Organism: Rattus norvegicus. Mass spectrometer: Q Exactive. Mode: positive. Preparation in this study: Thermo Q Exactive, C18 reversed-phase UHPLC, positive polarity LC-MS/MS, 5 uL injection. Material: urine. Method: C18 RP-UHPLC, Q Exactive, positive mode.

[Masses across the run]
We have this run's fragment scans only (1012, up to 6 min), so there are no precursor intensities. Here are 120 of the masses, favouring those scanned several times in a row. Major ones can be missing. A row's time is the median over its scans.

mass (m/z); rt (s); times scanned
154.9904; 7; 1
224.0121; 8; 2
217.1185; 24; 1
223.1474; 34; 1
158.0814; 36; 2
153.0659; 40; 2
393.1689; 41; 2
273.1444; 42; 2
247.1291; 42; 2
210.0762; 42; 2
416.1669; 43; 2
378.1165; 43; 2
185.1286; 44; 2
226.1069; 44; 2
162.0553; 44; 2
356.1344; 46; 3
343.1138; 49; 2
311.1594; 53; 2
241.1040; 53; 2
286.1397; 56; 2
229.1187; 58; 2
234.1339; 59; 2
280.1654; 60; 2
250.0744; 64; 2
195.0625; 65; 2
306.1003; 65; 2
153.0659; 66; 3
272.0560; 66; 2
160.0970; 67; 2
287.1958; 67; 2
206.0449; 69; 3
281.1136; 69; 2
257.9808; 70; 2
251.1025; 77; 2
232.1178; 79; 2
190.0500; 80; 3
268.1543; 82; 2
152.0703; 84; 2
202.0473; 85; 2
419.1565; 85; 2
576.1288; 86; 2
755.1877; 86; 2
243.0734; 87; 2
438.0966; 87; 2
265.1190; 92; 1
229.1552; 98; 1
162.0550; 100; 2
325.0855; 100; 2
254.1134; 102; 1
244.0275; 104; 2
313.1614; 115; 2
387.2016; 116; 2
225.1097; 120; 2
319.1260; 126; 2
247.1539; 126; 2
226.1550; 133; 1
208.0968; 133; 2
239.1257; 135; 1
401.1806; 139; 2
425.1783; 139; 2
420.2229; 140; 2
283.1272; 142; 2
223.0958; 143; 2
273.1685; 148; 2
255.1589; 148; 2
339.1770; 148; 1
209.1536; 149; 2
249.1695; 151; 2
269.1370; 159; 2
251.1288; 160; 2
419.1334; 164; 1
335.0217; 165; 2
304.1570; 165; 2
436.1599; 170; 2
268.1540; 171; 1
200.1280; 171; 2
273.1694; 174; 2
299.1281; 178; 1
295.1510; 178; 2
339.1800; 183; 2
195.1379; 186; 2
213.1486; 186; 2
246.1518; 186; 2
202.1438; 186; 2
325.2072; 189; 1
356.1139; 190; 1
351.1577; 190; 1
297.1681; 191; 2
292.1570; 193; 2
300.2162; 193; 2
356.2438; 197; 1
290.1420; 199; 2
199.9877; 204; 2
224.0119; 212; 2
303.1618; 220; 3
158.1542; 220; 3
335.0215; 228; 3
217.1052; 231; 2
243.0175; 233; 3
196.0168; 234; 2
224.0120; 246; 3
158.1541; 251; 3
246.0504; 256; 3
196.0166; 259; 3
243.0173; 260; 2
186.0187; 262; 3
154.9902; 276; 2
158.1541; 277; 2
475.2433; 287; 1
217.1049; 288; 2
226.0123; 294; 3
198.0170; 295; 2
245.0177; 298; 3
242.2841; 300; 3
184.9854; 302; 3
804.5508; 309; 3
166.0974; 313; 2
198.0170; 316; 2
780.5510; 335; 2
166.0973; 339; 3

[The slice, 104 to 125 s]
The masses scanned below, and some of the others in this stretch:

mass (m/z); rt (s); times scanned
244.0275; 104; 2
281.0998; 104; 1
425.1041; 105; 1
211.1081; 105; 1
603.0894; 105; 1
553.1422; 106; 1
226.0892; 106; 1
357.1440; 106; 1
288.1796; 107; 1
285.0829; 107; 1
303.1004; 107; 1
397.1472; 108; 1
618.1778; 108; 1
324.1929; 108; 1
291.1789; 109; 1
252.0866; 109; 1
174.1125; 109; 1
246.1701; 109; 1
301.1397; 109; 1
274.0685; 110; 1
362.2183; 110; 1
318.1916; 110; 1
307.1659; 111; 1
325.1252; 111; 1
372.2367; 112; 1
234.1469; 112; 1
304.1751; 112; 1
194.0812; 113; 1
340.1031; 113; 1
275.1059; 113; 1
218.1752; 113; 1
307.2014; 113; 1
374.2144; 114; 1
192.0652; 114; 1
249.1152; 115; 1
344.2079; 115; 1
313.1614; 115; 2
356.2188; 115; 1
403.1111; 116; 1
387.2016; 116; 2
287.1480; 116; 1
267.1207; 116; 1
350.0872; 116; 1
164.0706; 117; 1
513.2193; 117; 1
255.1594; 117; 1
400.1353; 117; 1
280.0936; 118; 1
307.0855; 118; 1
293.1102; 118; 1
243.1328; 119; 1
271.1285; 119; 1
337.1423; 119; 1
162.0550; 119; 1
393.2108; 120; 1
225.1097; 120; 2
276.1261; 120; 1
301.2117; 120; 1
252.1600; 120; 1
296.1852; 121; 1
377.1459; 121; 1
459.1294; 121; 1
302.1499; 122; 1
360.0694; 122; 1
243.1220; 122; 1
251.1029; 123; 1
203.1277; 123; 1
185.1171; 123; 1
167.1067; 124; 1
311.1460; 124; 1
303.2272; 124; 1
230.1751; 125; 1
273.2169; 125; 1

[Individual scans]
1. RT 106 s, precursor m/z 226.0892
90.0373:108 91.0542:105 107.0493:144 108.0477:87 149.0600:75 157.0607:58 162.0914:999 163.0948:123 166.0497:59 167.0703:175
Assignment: Likely formula C11H15NO2S ([M+H]+, ion C11H16NO2S+). Likely class: Benzene and substituted derivatives.
Fragment ions:
- 90.0373: C3H8NS+ (C8H8O2 lost)
- 91.0542: C7H7+ (C4H9NO2S lost)
- 107.0493: C7H7O+ (C4H9NOS lost)
- 108.0477: C3H10NOS+ (C8H6O lost)
- 149.0600: C9H9O2+ (C2H7NS lost)
- 162.0914: C10H12NO+ (CH4OS lost)

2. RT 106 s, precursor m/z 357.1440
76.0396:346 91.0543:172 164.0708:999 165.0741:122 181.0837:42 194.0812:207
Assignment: Composition C19H21N2O5+; not identified further. Likely class: Carboxylic acids and derivatives.
Fragment ions:
- 76.0396: C2H6NO2+
- 91.0543: C7H7+
- 164.0708: C9H10NO2+ (C10H11NO3 lost)
- 194.0812: C10H12NO3+ (C9H9NO2 lost)

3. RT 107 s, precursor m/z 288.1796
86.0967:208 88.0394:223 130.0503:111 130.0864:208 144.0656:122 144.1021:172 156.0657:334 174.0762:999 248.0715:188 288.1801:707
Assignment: Formula candidates: C14H26NO5+ 0.79. The first would be C14H25NO5 as [M+H]+. If C14H26NO5+: assigned ions: 174.0762 C7H12NO4+, 156.0657 C7H10NO3+, 144.1021 C7H14NO2+, 144.0656 C6H10NO3+, 130.0864 C6H12NO2+, 130.0503 C5H8NO3+, 88.0394 C3H6NO2+, 86.0967 C5H12N+.

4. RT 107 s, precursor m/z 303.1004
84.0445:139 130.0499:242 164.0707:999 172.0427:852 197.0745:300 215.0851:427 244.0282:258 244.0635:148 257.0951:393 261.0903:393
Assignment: Formula candidates: C12H19N2O5S+ 0.50. The first would be C12H18N2O5S as [M+H]+. If C12H19N2O5S+: assigned product ions: 261.0903 C10H17N2O4S+, 257.0951 C11H17N2O3S+, 244.0635 C10H14NO4S+, 244.0282 C9H10NO5S+, 215.0851 C9H15N2O2S+, 197.0745 C9H13N2OS+, 172.0427 C7H10NO2S+, 164.0707 C9H10NO2+, 130.0499 C5H8NO3+, 84.0445 C4H6NO+. Precursor loses C2H2O to 261.0903, CH2O2 to 257.0951.

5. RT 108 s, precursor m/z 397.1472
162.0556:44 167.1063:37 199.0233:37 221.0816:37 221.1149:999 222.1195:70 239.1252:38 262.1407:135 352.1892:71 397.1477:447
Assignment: Likely formula C17H26O9 ([M+Na]+, ion C17H26NaO9+).
Fragment ions:
- 221.1149: C11H18NaO3+ (C6H8O6 lost)
- 397.1477: C17H26NaO9+ precursor

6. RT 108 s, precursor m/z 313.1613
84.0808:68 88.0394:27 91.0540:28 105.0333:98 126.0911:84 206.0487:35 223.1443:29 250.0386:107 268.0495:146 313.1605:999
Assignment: By mass alone: 91.0540 C7H7+, 88.0394 C3H6NO2+, 84.0808 C5H10N+. Often a marker: 91.0540 (benzyl or tropylium), 84.0808 (lysine or pipecolate immonium); isomers are possible.

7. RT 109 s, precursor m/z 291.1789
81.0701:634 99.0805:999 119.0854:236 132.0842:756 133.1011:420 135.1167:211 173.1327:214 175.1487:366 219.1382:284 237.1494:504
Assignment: By mass alone: 173.1327 C13H17+, 135.1167 C10H15+, 133.1011 C10H13+, 119.0854 C9H11+, 99.0805 C6H11O+, 81.0701 C6H9+.

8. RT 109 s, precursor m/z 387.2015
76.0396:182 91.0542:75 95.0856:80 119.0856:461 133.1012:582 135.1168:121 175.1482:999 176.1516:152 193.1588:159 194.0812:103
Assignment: Likely formula C19H30O8 ([M+H]+, ion C19H31O8+).
Fragment ions:
- 91.0542: C7H7+
- 95.0856: C7H11+
- 119.0856: C9H11+
- 133.1012: C10H13+
- 135.1168: C10H15+
- 175.1482: C13H19+
- 193.1588: C13H21O+ (C6H10O7 lost)

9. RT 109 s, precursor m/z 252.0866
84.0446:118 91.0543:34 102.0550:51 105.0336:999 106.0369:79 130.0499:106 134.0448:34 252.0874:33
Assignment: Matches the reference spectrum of 2-(phenylcarbonylamino)pentanedioic acid. Formula C12H13NO5, ion [M+H]+, structure O=C(O)CCC(NC(=O)c1ccccc1)C(=O)O.
Fragment ions:
- 84.0446: C4H6NO+ (C8H8O4 lost)
- 102.0550: C4H8NO2+ (C8H6O3 lost)
- 105.0336: C7H5O+ benzoyl
- 130.0499: C5H8NO3+ (C7H6O2 lost)
- 252.0874: C12H14NO5+ precursor

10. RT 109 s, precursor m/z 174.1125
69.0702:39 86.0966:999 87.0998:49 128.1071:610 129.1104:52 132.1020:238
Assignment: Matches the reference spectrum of N-acetyl-l-leucine. Formula C8H15NO3, ion [M+H]+, structure CC(=O)NC(CC(C)C)C(=O)O. The spectrum does not separate it from N-Acetyl-D-allo-isoleucine (CCC(C)C(NC(C)=O)C(=O)O).
Fragment ions:
- 86.0966: C5H12N+ (C3H4O3 lost)
- 128.1071: C7H14NO+ (CH2O2 lost)
- 132.1020: C6H14NO2+ (C2H2O lost)

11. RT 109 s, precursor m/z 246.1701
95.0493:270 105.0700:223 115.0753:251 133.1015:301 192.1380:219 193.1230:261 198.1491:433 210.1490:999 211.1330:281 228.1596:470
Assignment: Composition C12H24NO4+; not identified further.
Fragment ions:
- 95.0493: C6H7O+
- 105.0700: C8H9+
- 115.0753: C6H11O2+ (C6H13NO2 lost)
- 133.1015: C10H13+
- 192.1380: C12H18NO+ (3 H2O lost)
- 193.1230: C12H17O2+ (2 H2O + NH3 lost)
- 198.1491: C11H20NO2+ (CH4O2 lost)
- 210.1490: C12H20NO2+ (2 H2O lost)
- 211.1330: C12H19O3+ (H2O + NH3 lost)
- 228.1596: C12H22NO3+ (H2O lost)

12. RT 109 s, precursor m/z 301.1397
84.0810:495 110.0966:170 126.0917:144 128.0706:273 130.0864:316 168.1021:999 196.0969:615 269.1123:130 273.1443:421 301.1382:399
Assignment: Composition C13H21N2O6+; not identified further. Likely class: Carboxylic acids and derivatives.
Fragment ions:
- 84.0810: C5H10N+
- 110.0966: C7H12N+ (C6H9NO6 lost)
- 126.0917: C7H12NO+ (C6H9NO5 lost)
- 128.0706: C6H10NO2+ (C7H11NO4 lost)
- 130.0864: C6H12NO2+ (C7H9NO4 lost)
- 168.1021: C9H14NO2+ (C4H7NO4 lost)
- 196.0969: C10H14NO3+ (C3H7NO3 lost)
- 269.1123: C12H17N2O5+ (CH4O lost)
- 273.1443: C12H21N2O5+ (CO lost)
- 301.1382: C13H21N2O6+ precursor

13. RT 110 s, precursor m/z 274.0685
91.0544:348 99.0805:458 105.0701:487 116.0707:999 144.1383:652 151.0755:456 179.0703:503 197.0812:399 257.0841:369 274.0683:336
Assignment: Appears at about the same time as scan 9, and together they fit one molecule, C12H13NO5, as [M+H]+ there and [M+Na]+ here. [M+Na]+ of C12H13NO5, probably 2-(phenylcarbonylamino)pentanedioic acid, O=C(O)CCC(NC(=O)c1ccccc1)C(=O)O. Likely class: Carboxylic acids and derivatives. This ion alone may not settle the call.
Fragment ions:
- 91.0544: C7H7+ (C5H6NNaO5 lost)
- 99.0805: C6H11O+ (C6H2NNaO4 lost)
- 105.0701: C8H9+ (C4H4NNaO5 lost)
- 116.0707: C5H10NO2+ (C7H3NaO3 lost)
- 151.0755: C9H11O2+ (C3H2NNaO3 lost)
- 179.0703: C10H11O3+ (C2H2NNaO2 lost)
- 197.0812: C10H13O4+ (C2NNaO lost)
- 274.0683: C12H13NNaO5+ precursor

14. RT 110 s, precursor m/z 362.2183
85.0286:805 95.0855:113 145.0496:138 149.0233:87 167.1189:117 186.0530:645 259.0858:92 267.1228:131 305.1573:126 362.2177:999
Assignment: By mass alone: 95.0855 C7H11+, 85.0286 C4H5O2+.

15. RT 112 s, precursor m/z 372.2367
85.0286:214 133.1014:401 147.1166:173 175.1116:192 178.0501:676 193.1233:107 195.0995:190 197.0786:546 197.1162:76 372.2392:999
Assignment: By mass alone: 147.1166 C11H15+, 133.1014 C10H13+, 85.0286 C4H5O2+.

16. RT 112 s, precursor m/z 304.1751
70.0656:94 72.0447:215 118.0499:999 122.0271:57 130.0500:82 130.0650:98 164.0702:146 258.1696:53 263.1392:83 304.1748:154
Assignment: Formula candidates: C14H26NO6+ 0.88. The first would be C14H25NO6 as [M+H]+. If C14H26NO6+: peaks explained: 258.1696 C13H24NO4+, 164.0702 C9H10NO2+, 130.0650 C9H8N+, 130.0500 C5H8NO3+, 118.0499 C4H8NO3+, 72.0447 C3H6NO+, 70.0656 C4H8N+.

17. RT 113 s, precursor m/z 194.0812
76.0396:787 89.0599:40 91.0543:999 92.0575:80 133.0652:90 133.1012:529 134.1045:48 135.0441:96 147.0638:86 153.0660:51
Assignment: [M+H]+ of C10H11NO3; best candidate, uncertain: Phenylacetylglycine, O=C(O)CNC(=O)Cc1ccccc1. Likely class: Carboxylic acids and derivatives.
Fragment ions:
- 76.0396: C2H6NO2+ (C8H6O lost)
- 89.0599: C4H9O2+ (C6H3NO lost)
- 91.0543: C7H7+ (C3H5NO3 lost)
- 133.0652: C9H9O+ (CH3NO2 lost)
- 135.0441: C8H7O2+ (C2H5NO lost)
Candidates for C10H11NO3 [M+H]+, with the chance of each:
- Phenylacetylglycine, O=C(O)CNC(=O)Cc1ccccc1, p=0.65
- none of these, p=0.35

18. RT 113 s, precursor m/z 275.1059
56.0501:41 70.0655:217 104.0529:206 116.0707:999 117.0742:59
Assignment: Likely formula C11H18N2O4S ([M+H]+, ion C11H19N2O4S+). Likely class: Carboxylic acids and derivatives.
Fragment ions:
- 56.0501: C3H6N+
- 70.0655: C4H8N+
- 104.0529: C4H10NS+ (C7H9NO4 lost)
- 116.0707: C5H10NO2+ (C6H9NO2S lost)
Candidates for C11H18N2O4S [M+H]+, with the chance of each:
- CSCCC(NC=O)C(=O)N1CCCC1C(=O)O (in silico), p=0.23
- none of these, p=0.77

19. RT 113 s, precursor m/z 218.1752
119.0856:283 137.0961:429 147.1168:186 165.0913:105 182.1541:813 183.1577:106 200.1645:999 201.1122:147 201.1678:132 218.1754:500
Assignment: Likely formula C11H23NO3 ([M+H]+, ion C11H24NO3+).
Fragment ions:
- 119.0856: C9H11+
- 137.0961: C9H13O+
- 147.1168: C11H15+
- 182.1541: C11H20NO+ (2 H2O lost)
- 200.1645: C11H22NO2+ (H2O lost)
- 218.1754: C11H24NO3+ precursor

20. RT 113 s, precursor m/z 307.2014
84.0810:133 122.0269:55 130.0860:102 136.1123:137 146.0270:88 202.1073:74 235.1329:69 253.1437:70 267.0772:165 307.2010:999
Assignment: By mass alone: 136.1123 C9H14N+, 84.0810 C5H10N+. Often a marker: 84.0810 (lysine or pipecolate immonium); isomers are possible.

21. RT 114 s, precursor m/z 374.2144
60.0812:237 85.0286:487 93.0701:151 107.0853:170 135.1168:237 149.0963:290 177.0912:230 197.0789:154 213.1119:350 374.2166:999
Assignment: By mass alone: 149.0963 C10H13O+, 135.1168 C10H15+, 107.0853 C8H11+, 93.0701 C7H9+, 85.0286 C4H5O2+, 60.0812 C3H10N+. Often a marker: 85.0286 (the acylcarnitine marker); isomers are possible.

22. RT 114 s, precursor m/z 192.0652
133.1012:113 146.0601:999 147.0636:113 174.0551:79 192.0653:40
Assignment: Composition C10H10NO3+; not identified further. Likely class: Indoles and derivatives.
Fragment ions:
- 146.0601: C9H8NO+ (CH2O2 lost)
- 174.0551: C10H8NO2+ (H2O lost)
- 192.0653: C10H10NO3+ precursor

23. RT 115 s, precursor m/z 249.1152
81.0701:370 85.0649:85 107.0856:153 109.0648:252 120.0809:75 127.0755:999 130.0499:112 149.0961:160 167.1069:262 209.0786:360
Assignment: By mass alone: 127.0755 C7H11O2+, 120.0809 C8H10N+, 107.0856 C8H11+, 85.0649 C5H9O+, 81.0701 C6H9+.

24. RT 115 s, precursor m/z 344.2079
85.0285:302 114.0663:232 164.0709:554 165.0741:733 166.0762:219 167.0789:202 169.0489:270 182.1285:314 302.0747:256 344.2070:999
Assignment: [M+H]+ of CAR 10:2;O2, C17H29NO6 (rule-based lipid annotation).
Fragment ions:
- 85.0285: C4H5O2+
- 164.0709: C9H10NO2+
- 169.0489: C8H9O4+ (C9H21NO2 lost)
- 344.2070: C17H30NO6+ precursor

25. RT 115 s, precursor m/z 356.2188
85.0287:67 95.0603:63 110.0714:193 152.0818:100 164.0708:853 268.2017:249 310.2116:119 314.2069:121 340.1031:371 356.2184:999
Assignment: Likely formula C17H29N3O5 ([M+H]+, ion C17H30N3O5+). Likely class: Carboxylic acids and derivatives.
Fragment ions:
- 85.0287: C4H5O2+
- 95.0603: C5H7N2+
- 110.0714: C5H8N3+
- 152.0818: C7H10N3O+
- 164.0708: C9H10NO2+ (C8H20N2O3 lost)
- 268.2017: C14H26N3O2+ (C3H4O3 lost)
- 310.2116: C16H28N3O3+ (CH2O2 lost)
- 314.2069: C15H28N3O4+ (C2H2O lost)
- 356.2184: C17H30N3O5+ precursor
Candidates for C17H29N3O5 [M+H]+, with the chance of each:
- N(alpha)-acetyl-N(tele)-(1,4-dihydroxynonan-3-yl)-histidine, CCCCCC(O)C(CCO)n1cnc(CC(NC(C)=O)C(=O)O)c1, p=0.36
- none of these, p=0.64

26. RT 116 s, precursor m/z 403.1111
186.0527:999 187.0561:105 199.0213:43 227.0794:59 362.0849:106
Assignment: Formula candidates: C17H20N2NaO8+ 0.40.

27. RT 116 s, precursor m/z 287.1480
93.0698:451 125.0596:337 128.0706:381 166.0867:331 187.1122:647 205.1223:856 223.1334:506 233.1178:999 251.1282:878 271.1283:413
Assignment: Likely formula C14H22O6 ([M+H]+, ion C14H23O6+).
Fragment ions:
- 93.0698: C7H9+ (C7H14O6 lost)
- 125.0596: C7H9O2+ (C7H14O4 lost)
- 187.1122: C13H15O+
- 205.1223: C13H17O2+
- 223.1334: C13H19O3+ (CH2O2 + H2O lost)
- 233.1178: C14H17O3+ (3 H2O lost)
- 251.1282: C14H19O4+ (2 H2O lost)

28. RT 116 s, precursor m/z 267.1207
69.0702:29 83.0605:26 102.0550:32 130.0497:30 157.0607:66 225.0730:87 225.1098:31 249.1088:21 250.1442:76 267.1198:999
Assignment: Tentative composition C12H20NaO5+. This ion alone may not settle the call.

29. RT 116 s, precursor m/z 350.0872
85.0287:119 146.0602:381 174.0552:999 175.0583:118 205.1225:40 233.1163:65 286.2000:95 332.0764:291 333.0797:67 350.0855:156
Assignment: Likely formula C16H15NO8 ([M+H]+, ion C16H16NO8+).
Fragment ions:
- 85.0287: C4H5O2+
- 146.0602: C9H8NO+
- 174.0552: C10H8NO2+ (C6H8O6 lost)
- 332.0764: C16H14NO7+ (H2O lost)
- 350.0855: C16H16NO8+ precursor

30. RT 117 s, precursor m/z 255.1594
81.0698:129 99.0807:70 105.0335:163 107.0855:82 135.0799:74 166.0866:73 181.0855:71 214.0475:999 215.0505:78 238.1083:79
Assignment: Tentative composition C14H23O4+. Much of the strong signal is not assigned to this ion.

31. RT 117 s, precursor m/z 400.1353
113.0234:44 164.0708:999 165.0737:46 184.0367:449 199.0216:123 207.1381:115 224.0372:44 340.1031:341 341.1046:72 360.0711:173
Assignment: Formula candidates: C16H22N3O9+ 0.50. If C16H22N3O9+: assigned ions: 340.1031 C15H18NO8+, 207.1381 C13H19O2+, 164.0708 C9H10NO2+, 113.0234 C5H5O3+.

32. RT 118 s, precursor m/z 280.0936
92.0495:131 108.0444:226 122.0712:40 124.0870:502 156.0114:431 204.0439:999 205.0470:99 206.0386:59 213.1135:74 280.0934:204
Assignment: By mass alone: 124.0870 C6H10N3+, 92.0495 C6H6N+.

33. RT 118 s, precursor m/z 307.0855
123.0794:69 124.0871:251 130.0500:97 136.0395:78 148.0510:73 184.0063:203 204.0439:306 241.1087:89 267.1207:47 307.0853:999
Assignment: [M+H]+ of C13H14N4O3S, probably Cc1cc(C)nc(NS(=O)(=O)c2ccc(NC=O)cc2)n1. Likely class: Benzene and substituted derivatives.
Fragment ions:
- 123.0794: C6H9N3+•
- 124.0871: C6H10N3+ (piece *Nc1nc(C)cc(C)n1)
- 130.0500: C5H8NO3+ (C8H7N3S lost)
- 136.0395: C7H6NO2+ (C6H9N3OS lost)
- 148.0510: C7H6N3O+ (C6H9NO2S lost)
- 184.0063: C7H6NO3S+ (piece *S(=O)(=O)c1ccc(NC=O)cc1)
- 204.0439: C6H10N3O3S+ (C7H5N lost)
- 241.1087: C13H13N4O+ (H2O2S lost)
- 307.0853: C13H15N4O3S+ precursor
Candidates for C13H14N4O3S [M+H]+, with the chance of each:
- Cc1cc(C)nc(NS(=O)(=O)c2ccc(NC=O)cc2)n1, p=0.70
- none of these, p=0.30

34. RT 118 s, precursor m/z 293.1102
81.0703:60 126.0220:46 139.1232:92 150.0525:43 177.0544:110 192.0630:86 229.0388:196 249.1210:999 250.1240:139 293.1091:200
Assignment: Precursor loses CO2 to 249.1210. By mass alone: 139.1232 C8H15N2+, 81.0703 C6H9+.

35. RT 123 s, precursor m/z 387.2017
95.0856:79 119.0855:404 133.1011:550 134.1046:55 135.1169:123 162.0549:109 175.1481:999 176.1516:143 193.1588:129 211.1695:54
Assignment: Likely formula C19H30O8 ([M+H]+, ion C19H31O8+).
Fragment ions:
- 95.0856: C7H11+
- 119.0855: C9H11+
- 133.1011: C10H13+
- 135.1169: C10H15+
- 175.1481: C13H19+
- 193.1588: C13H21O+ (C6H10O7 lost)
- 211.1695: C13H23O2+ (C6H8O6 lost)

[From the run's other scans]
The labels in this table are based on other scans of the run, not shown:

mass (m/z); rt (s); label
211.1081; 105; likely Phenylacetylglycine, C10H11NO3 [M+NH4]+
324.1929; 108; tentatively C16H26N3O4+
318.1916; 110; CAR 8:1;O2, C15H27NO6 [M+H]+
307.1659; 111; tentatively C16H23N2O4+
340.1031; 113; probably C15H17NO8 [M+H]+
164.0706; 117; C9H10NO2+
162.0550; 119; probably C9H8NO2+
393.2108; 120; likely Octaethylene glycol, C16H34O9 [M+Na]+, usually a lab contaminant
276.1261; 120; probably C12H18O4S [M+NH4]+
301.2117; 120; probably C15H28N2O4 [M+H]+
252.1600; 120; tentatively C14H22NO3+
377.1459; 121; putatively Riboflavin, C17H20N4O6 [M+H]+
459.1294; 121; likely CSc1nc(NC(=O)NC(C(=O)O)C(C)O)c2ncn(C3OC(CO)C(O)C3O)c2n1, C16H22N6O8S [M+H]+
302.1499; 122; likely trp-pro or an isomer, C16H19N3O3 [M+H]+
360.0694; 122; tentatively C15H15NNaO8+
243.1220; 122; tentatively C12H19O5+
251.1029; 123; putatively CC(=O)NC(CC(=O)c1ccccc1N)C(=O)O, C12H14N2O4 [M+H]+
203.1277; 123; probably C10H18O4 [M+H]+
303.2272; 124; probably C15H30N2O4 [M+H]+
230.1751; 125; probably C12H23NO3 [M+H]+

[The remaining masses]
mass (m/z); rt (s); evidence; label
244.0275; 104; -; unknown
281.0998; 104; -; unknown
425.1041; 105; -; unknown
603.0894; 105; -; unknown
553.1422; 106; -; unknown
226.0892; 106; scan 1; probably C11H15NO2S [M+H]+
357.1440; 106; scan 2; C19H21N2O5+
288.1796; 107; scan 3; unknown
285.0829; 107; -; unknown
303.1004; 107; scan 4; unknown
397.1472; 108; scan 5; probably C17H26O9 [M+Na]+
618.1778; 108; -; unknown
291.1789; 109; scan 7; unknown
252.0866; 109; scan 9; putatively 2-(phenylcarbonylamino)pentanedioic acid, C12H13NO5 [M+H]+
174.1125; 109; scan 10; putatively N-acetyl-l-leucine or an isomer, C8H15NO3 [M+H]+
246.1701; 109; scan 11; C12H24NO4+
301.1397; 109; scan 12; C13H21N2O6+
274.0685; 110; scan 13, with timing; probably [M+Na]+ of the molecule that gives 252.0866 (putatively 2-(phenylcarbonylamino)pentanedioic acid)
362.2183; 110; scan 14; unknown
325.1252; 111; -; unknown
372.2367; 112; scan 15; unknown
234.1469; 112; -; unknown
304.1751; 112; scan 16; unknown
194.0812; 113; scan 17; tentatively Phenylacetylglycine, C10H11NO3 [M+H]+
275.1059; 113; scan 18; probably C11H18N2O4S [M+H]+
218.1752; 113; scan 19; probably C11H23NO3 [M+H]+
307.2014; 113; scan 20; unknown
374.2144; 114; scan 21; unknown
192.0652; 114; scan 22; C10H10NO3+
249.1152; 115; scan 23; unknown
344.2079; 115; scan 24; CAR 10:2;O2, C17H29NO6 [M+H]+
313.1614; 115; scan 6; unknown
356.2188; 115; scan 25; probably C17H29N3O5 [M+H]+
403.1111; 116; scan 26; unknown
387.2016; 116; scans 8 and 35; probably C19H30O8 [M+H]+
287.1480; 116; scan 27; probably C14H22O6 [M+H]+
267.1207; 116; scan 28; tentatively C12H20NaO5+
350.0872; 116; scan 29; probably C16H15NO8 [M+H]+
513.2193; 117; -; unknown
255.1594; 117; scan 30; tentatively C14H23O4+ (the spectrum may be mixed)
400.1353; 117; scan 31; unknown
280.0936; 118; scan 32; unknown
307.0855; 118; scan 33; likely Cc1cc(C)nc(NS(=O)(=O)c2ccc(NC=O)cc2)n1, C13H14N4O3S [M+H]+
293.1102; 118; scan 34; unknown
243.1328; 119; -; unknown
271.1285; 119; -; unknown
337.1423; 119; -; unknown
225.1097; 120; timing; probably [M+Na]+ of the molecule that gives 203.1277 (C10H18O4)
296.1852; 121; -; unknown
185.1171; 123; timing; probably [M+H-H2O]+ of the molecule that gives 203.1277 (C10H18O4)
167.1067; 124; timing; probably [M+H-2H2O]+ of the molecule that gives 203.1277 (C10H18O4)
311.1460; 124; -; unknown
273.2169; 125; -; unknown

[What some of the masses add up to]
- At 109 s, 2 masses probably come from one molecule, putatively 2-(phenylcarbonylamino)pentanedioic acid (C12H13NO5): 252.0866 [M+H]+ and 274.0685 [M+Na]+.
- At 123 s, 4 masses probably come from one molecule, C10H18O4: 203.1277 [M+H]+, 225.1097 [M+Na]+, 185.1171 [M+H-H2O]+ and 167.1067 [M+H-2H2O]+.